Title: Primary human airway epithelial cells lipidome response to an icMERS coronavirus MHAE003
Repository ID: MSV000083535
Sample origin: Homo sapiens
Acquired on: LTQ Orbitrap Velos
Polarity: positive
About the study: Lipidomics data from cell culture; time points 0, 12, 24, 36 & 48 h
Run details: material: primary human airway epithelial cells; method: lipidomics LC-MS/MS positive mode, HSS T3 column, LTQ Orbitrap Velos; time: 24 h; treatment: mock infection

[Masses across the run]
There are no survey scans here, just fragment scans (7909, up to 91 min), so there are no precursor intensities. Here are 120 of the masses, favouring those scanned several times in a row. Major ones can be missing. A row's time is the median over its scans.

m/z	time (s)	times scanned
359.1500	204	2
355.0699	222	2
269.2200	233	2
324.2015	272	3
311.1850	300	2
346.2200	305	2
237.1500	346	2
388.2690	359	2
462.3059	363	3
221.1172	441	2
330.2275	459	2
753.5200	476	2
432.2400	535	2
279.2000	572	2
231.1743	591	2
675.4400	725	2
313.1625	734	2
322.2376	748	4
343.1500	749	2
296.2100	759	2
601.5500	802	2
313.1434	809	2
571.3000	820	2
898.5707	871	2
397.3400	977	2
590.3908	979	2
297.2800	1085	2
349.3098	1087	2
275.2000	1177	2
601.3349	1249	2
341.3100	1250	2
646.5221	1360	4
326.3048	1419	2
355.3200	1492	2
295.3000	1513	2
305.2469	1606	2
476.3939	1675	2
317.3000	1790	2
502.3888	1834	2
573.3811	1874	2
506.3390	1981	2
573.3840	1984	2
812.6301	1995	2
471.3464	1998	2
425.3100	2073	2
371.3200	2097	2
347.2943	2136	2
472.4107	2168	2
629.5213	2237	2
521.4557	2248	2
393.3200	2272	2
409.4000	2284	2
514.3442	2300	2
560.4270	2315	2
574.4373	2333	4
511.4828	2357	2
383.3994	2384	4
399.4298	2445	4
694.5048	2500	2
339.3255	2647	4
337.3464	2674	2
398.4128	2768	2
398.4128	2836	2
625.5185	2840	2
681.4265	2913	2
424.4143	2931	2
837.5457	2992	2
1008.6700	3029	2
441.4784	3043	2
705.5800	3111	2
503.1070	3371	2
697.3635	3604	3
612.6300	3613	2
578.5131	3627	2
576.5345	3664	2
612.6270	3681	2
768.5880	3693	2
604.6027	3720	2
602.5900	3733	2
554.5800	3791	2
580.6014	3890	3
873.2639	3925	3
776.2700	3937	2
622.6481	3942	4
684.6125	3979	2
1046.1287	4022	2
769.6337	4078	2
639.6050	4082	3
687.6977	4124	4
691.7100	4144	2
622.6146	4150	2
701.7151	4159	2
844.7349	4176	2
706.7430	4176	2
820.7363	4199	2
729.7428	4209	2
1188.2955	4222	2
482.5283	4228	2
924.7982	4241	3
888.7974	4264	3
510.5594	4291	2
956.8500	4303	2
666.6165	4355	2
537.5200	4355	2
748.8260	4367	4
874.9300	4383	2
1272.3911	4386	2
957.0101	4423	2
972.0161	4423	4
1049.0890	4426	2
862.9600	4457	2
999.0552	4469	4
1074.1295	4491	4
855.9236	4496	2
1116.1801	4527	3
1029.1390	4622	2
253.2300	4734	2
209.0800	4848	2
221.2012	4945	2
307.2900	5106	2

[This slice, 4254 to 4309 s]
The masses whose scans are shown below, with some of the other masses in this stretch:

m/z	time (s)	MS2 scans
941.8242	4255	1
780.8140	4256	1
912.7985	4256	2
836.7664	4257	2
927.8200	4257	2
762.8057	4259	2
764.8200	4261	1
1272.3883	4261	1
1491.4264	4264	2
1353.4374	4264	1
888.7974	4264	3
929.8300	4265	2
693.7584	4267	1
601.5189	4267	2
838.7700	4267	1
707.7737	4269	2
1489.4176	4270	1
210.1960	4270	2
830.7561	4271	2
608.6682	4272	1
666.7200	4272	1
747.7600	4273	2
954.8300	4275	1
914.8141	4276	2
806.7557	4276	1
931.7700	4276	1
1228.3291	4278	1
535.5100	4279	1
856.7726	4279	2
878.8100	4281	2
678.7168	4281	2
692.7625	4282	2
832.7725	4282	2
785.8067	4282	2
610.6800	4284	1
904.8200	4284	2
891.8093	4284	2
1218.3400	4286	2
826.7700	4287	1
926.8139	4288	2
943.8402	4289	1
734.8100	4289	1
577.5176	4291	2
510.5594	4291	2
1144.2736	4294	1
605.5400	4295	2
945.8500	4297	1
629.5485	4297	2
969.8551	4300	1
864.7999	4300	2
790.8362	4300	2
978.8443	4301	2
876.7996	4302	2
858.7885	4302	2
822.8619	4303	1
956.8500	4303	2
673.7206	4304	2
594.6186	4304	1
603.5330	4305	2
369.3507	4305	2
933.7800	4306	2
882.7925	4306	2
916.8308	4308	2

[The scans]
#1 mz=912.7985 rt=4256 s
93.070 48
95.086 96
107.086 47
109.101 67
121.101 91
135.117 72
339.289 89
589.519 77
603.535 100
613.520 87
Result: Lipid: TG 55:5 (C58H102O6, [M+NH4]+).
Assigned peaks: m/z 613.520 C40H69O4+; m/z 603.535 C39H71O4+; m/z 589.519 C38H69O4+; m/z 339.289 C21H39O3+; m/z 135.117 C10H15+; m/z 121.101 C9H13+; m/z 109.101 C8H13+; m/z 107.086 C8H11+; m/z 95.086 C7H11+; m/z 93.070 C7H9+

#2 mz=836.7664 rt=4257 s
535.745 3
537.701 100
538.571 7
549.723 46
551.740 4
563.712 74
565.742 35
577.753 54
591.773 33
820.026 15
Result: Composition C52H102NO6+; not identified further. This scan alone may not settle the call.

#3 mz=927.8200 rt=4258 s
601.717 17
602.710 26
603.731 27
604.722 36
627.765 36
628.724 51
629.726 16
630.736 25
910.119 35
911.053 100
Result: Best ion formula, uncertain: C59H108NO6+. What was isolated is the M+1 isotope of that ion.

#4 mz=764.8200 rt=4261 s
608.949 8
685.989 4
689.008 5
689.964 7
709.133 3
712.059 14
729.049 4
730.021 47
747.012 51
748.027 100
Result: Best ion formula, uncertain: C51H106NO2+. Much of the strong signal is not assigned to this ion.

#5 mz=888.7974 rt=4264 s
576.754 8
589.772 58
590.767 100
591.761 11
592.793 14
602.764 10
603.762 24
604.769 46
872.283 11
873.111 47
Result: Composition C56H106NO6+; not identified further. This scan alone may not settle the call.

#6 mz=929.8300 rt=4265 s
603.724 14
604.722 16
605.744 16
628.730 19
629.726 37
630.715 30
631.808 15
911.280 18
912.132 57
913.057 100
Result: Best ion formula, uncertain: C58H109N2O6+. Another ion of the same compound would help confirm this.

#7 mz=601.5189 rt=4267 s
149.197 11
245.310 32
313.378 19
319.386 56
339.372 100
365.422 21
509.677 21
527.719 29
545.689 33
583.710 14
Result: Composition C39H69O4+; not identified further. This scan alone may not settle the call.

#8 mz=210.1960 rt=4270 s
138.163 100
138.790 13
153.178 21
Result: Composition C12H24N3+; not identified further. This scan alone may not settle the call. Much of the strong signal is not assigned to this ion.

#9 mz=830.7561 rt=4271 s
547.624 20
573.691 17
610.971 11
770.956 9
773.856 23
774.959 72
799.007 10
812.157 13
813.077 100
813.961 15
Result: Best ion formula, uncertain: C53H100NO5+. This scan alone may not settle the call.

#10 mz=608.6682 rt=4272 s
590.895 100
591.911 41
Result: Likely inorganic or metal-containing ion. This scan alone may not settle the call.

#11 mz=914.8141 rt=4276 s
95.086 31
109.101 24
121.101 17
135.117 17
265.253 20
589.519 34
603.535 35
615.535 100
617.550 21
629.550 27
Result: Lipid: TG 55:4 (C58H104O6, [M+NH4]+). Only the total of carbons and double bonds is known.
Assigned peaks: m/z 629.550 C41H73O4+; m/z 617.550 C40H73O4+; m/z 615.535 C40H71O4+; m/z 603.535 C39H71O4+; m/z 589.519 C38H69O4+; m/z 265.253 C18H33O+; m/z 135.117 C10H15+; m/z 121.101 C9H13+; m/z 109.101 C8H13+; m/z 95.086 C7H11+

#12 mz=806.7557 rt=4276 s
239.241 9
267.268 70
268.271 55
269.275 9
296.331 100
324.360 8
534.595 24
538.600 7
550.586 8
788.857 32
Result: Best ion formula, uncertain: C51H100NO5+. This scan alone may not settle the call.
Assigned peaks: m/z 534.595 C37H76N+; m/z 296.331 C20H42N+; m/z 267.268 C18H35O+

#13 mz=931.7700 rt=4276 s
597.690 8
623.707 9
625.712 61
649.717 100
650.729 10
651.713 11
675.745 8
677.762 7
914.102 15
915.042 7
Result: Composition C59H104NaO6+; not identified further. This scan alone may not settle the call.

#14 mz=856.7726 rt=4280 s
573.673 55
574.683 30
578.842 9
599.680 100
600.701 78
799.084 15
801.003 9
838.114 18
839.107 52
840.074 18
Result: Best ion formula, uncertain: C55H102NO5+. This scan alone may not settle the call.

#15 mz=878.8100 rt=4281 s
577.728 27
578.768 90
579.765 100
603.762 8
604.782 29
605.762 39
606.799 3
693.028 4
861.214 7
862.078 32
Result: Best ion formula, uncertain: C55H106NO6+. What was isolated is the M+2 isotope of that ion.

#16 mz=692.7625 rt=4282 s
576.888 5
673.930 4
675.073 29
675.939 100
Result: Likely inorganic or metal-containing ion. This scan alone may not settle the call.

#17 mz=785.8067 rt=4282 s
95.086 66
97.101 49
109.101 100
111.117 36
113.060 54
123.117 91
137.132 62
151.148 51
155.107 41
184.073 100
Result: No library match. No formula scored well. Low-mass fragments fit 151.148 C11H19+, 137.132 C10H17+, 123.117 C9H15+, 111.117 C8H15+, 109.101 C8H13+, 97.101 C7H13+, 95.086 C7H11+.

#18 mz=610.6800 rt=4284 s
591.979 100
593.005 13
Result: Likely inorganic or metal-containing ion. This scan alone may not settle the call.

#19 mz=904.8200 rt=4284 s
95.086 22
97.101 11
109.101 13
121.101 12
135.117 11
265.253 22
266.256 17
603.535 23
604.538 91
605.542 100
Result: Best ion formula, uncertain: C57H108NO6+. What was isolated is the M+2 isotope of that ion.

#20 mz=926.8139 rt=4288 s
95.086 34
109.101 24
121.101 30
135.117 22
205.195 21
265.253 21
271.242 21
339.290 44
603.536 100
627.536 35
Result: [M+NH4]+ of TG 56:5, C59H104O6 (rule-based lipid annotation).
Assigned peaks: m/z 627.536 C41H71O4+; m/z 603.536 C39H71O4+; m/z 339.290 C21H39O3+; m/z 271.242 C20H31+; m/z 265.253 C18H33O+; m/z 205.195 C15H25+; m/z 135.117 C10H15+; m/z 121.101 C9H13+; m/z 109.101 C8H13+; m/z 95.086 C7H11+

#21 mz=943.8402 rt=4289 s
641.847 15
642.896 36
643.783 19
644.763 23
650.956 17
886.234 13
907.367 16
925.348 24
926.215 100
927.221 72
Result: Best ion formula, uncertain: C59H111N2O6+. Another ion of the same compound would help confirm this. Much of the strong signal is not assigned to this ion.

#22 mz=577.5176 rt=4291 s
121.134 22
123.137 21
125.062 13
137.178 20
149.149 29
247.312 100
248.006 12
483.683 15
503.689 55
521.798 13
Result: Composition C37H69O4+; not identified further. This scan alone may not settle the call.

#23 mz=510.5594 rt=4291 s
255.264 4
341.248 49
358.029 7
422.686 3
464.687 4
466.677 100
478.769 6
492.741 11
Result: Composition C34H72NO+; not identified further. This scan alone may not settle the call.

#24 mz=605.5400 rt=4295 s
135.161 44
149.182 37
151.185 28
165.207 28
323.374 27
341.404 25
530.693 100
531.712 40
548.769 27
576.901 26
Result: Best ion formula, uncertain: C39H71O4+. What was isolated is the M+2 isotope of that ion.

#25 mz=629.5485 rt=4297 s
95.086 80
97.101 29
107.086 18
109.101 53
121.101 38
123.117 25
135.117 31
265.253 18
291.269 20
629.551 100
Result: Best ion formula, uncertain: C41H73O4+.
Assigned peaks: m/z 629.551 C41H73O4+ precursor; m/z 291.269 C20H35O+; m/z 265.253 C18H33O+; m/z 135.117 C10H15+; m/z 123.117 C9H15+; m/z 121.101 C9H13+; m/z 109.101 C8H13+; m/z 107.086 C8H11+; m/z 97.101 C7H13+; m/z 95.086 C7H11+

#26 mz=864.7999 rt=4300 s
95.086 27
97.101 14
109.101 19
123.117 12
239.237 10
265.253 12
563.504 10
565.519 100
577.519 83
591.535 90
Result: Lipid: TG 51:1 (C54H102O6, [M+NH4]+).
Assigned peaks: m/z 591.535 C38H71O4+; m/z 577.519 C37H69O4+; m/z 565.519 C36H69O4+; m/z 563.504 C36H67O4+; m/z 265.253 C18H33O+; m/z 239.237 C16H31O+; m/z 123.117 C9H15+; m/z 109.101 C8H13+; m/z 97.101 C7H13+; m/z 95.086 C7H11+

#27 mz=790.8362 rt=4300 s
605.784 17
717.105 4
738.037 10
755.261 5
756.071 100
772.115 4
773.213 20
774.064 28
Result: Best ion formula, uncertain: C53H108NO2+. This scan alone may not settle the call. Much of the strong signal is not assigned to this ion.

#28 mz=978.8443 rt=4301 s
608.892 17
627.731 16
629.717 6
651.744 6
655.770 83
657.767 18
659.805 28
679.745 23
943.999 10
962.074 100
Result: Best ion formula, uncertain: C63H112NO6+.

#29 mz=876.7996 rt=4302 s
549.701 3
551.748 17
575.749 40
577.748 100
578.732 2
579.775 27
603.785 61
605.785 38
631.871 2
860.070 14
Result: Best ion formula, uncertain: C55H106NO6+.

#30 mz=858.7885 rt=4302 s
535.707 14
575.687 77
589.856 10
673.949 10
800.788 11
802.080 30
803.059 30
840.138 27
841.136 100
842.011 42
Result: Best ion formula, uncertain: C55H104NO5+. This scan alone may not settle the call.

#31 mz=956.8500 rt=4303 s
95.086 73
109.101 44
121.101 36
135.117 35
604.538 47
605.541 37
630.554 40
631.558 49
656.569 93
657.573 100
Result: Best ion formula, uncertain: C61H112NO6+. What was isolated is the M+2 isotope of that ion.

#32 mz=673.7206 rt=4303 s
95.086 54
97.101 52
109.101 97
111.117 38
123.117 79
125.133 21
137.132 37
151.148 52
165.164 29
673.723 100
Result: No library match. Candidate ion formulas, none certain: C47H93O+, score 0.51. The first would be C47H92O as [M+H]+. Under C47H93O+: peaks explained: 165.164 C12H21+, 151.148 C11H19+, 137.132 C10H17+, 125.133 C9H17+, 123.117 C9H15+, 111.117 C8H15+, 109.101 C8H13+, 97.101 C7H13+, 95.086 C7H11+.

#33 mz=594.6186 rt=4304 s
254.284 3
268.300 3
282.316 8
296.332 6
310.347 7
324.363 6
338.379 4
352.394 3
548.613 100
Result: Best ion formula, uncertain: C39H80NO2+. Class: Carboxylic acids and derivatives.
Assigned peaks: m/z 548.613 C38H78N+ (CH2O2 lost); m/z 324.363 C22H46N+; m/z 310.347 C21H44N+; m/z 296.332 C20H42N+; m/z 282.316 C19H40N+

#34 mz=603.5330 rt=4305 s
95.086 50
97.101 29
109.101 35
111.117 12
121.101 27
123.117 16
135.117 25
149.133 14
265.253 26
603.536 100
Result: Composition C39H71O4+; not identified further. Class: Glycerolipids.
Assigned peaks: m/z 603.536 C39H71O4+ precursor; m/z 265.253 C18H33O+; m/z 149.133 C11H17+; m/z 135.117 C10H15+; m/z 123.117 C9H15+; m/z 121.101 C9H13+; m/z 111.117 C8H15+; m/z 109.101 C8H13+; m/z 97.101 C7H13+; m/z 95.086 C7H11+

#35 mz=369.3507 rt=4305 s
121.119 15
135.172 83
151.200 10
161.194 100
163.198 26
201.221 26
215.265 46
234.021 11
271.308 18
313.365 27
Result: Composition C27H45+; not identified further. This scan alone may not settle the call. Much of the strong signal is not assigned to this ion.

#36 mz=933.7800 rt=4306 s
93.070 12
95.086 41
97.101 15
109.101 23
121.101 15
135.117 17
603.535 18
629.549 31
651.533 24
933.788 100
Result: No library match. No formula scored well. Low-mass fragments fit 135.117 C10H15+, 121.101 C9H13+, 109.101 C8H13+, 97.101 C7H13+, 95.086 C7H11+, 93.070 C7H9+.

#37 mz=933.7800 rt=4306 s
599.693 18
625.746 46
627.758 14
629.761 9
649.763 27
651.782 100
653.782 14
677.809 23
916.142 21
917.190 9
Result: Best ion formula, uncertain: C59H106NaO6+. Another ion of the same compound would help confirm this.

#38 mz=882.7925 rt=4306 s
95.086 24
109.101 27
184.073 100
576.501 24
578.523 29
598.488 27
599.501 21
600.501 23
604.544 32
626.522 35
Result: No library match. No formula scored well. Low-mass fragments fit 109.101 C8H13+, 95.086 C7H11+.

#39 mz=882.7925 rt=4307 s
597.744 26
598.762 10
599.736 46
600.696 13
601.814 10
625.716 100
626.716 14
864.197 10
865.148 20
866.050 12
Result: Best ion formula, uncertain: C57H104NO5+. This scan alone may not settle the call.

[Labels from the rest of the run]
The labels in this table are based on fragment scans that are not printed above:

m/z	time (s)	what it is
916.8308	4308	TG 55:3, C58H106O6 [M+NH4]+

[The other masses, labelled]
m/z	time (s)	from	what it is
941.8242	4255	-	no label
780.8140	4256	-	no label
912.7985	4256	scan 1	TG 55:5, C58H102O6 [M+NH4]+
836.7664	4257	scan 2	probably C52H102NO6+
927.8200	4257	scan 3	perhaps an isotope peak of C59H108NO6+
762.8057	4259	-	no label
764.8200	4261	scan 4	tentatively C51H106NO2+ (the spectrum may be mixed)
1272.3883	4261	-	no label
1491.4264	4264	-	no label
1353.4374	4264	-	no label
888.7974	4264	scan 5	probably C56H106NO6+
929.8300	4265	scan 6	tentatively C58H109N2O6+
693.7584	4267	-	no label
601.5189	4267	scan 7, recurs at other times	probably C39H69O4+ (perhaps background, or a peak's tail)
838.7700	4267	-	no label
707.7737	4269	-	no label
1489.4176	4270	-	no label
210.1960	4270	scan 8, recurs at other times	probably C12H24N3+ (the spectrum may be mixed) (perhaps background, or a peak's tail)
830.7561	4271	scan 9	tentatively C53H100NO5+
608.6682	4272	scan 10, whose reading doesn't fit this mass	no label
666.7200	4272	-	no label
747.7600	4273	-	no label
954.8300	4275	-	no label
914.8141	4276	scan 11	TG 55:4, C58H104O6 [M+NH4]+
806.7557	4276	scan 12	tentatively C51H100NO5+
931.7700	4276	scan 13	probably C59H104NaO6+
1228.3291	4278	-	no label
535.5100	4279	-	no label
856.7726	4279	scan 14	tentatively C55H102NO5+
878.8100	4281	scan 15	perhaps an isotope peak of C55H106NO6+
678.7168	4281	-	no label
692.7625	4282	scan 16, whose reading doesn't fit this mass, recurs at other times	no label (perhaps background, or a peak's tail)
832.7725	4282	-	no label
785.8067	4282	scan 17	no label
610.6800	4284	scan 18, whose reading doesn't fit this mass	no label
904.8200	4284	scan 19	perhaps an isotope peak of C57H108NO6+
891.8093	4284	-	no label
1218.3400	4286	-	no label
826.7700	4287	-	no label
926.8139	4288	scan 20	TG 56:5, C59H104O6 [M+NH4]+
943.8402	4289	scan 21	tentatively C59H111N2O6+ (the spectrum may be mixed)
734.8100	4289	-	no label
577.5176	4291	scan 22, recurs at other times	probably C37H69O4+ (perhaps background, or a peak's tail)
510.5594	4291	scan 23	probably C34H72NO+
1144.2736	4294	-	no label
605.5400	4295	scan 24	perhaps an isotope peak of C39H71O4+
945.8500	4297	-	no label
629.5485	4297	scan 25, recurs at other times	tentatively C41H73O4+ (perhaps background, or a peak's tail)
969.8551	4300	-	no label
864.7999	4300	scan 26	TG 51:1, C54H102O6 [M+NH4]+
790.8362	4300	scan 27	tentatively C53H108NO2+ (the spectrum may be mixed)
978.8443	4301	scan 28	tentatively C63H112NO6+
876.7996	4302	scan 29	tentatively C55H106NO6+
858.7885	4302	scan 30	tentatively C55H104NO5+
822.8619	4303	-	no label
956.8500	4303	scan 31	perhaps an isotope peak of C61H112NO6+
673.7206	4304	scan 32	no label
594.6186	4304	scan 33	tentatively C39H80NO2+
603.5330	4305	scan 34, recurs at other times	C39H71O4+ (perhaps background, or a peak's tail)
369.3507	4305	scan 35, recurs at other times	probably C27H45+ (the spectrum may be mixed) (perhaps background, or a peak's tail)
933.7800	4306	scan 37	tentatively C59H106NaO6+
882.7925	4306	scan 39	tentatively C57H104NO5+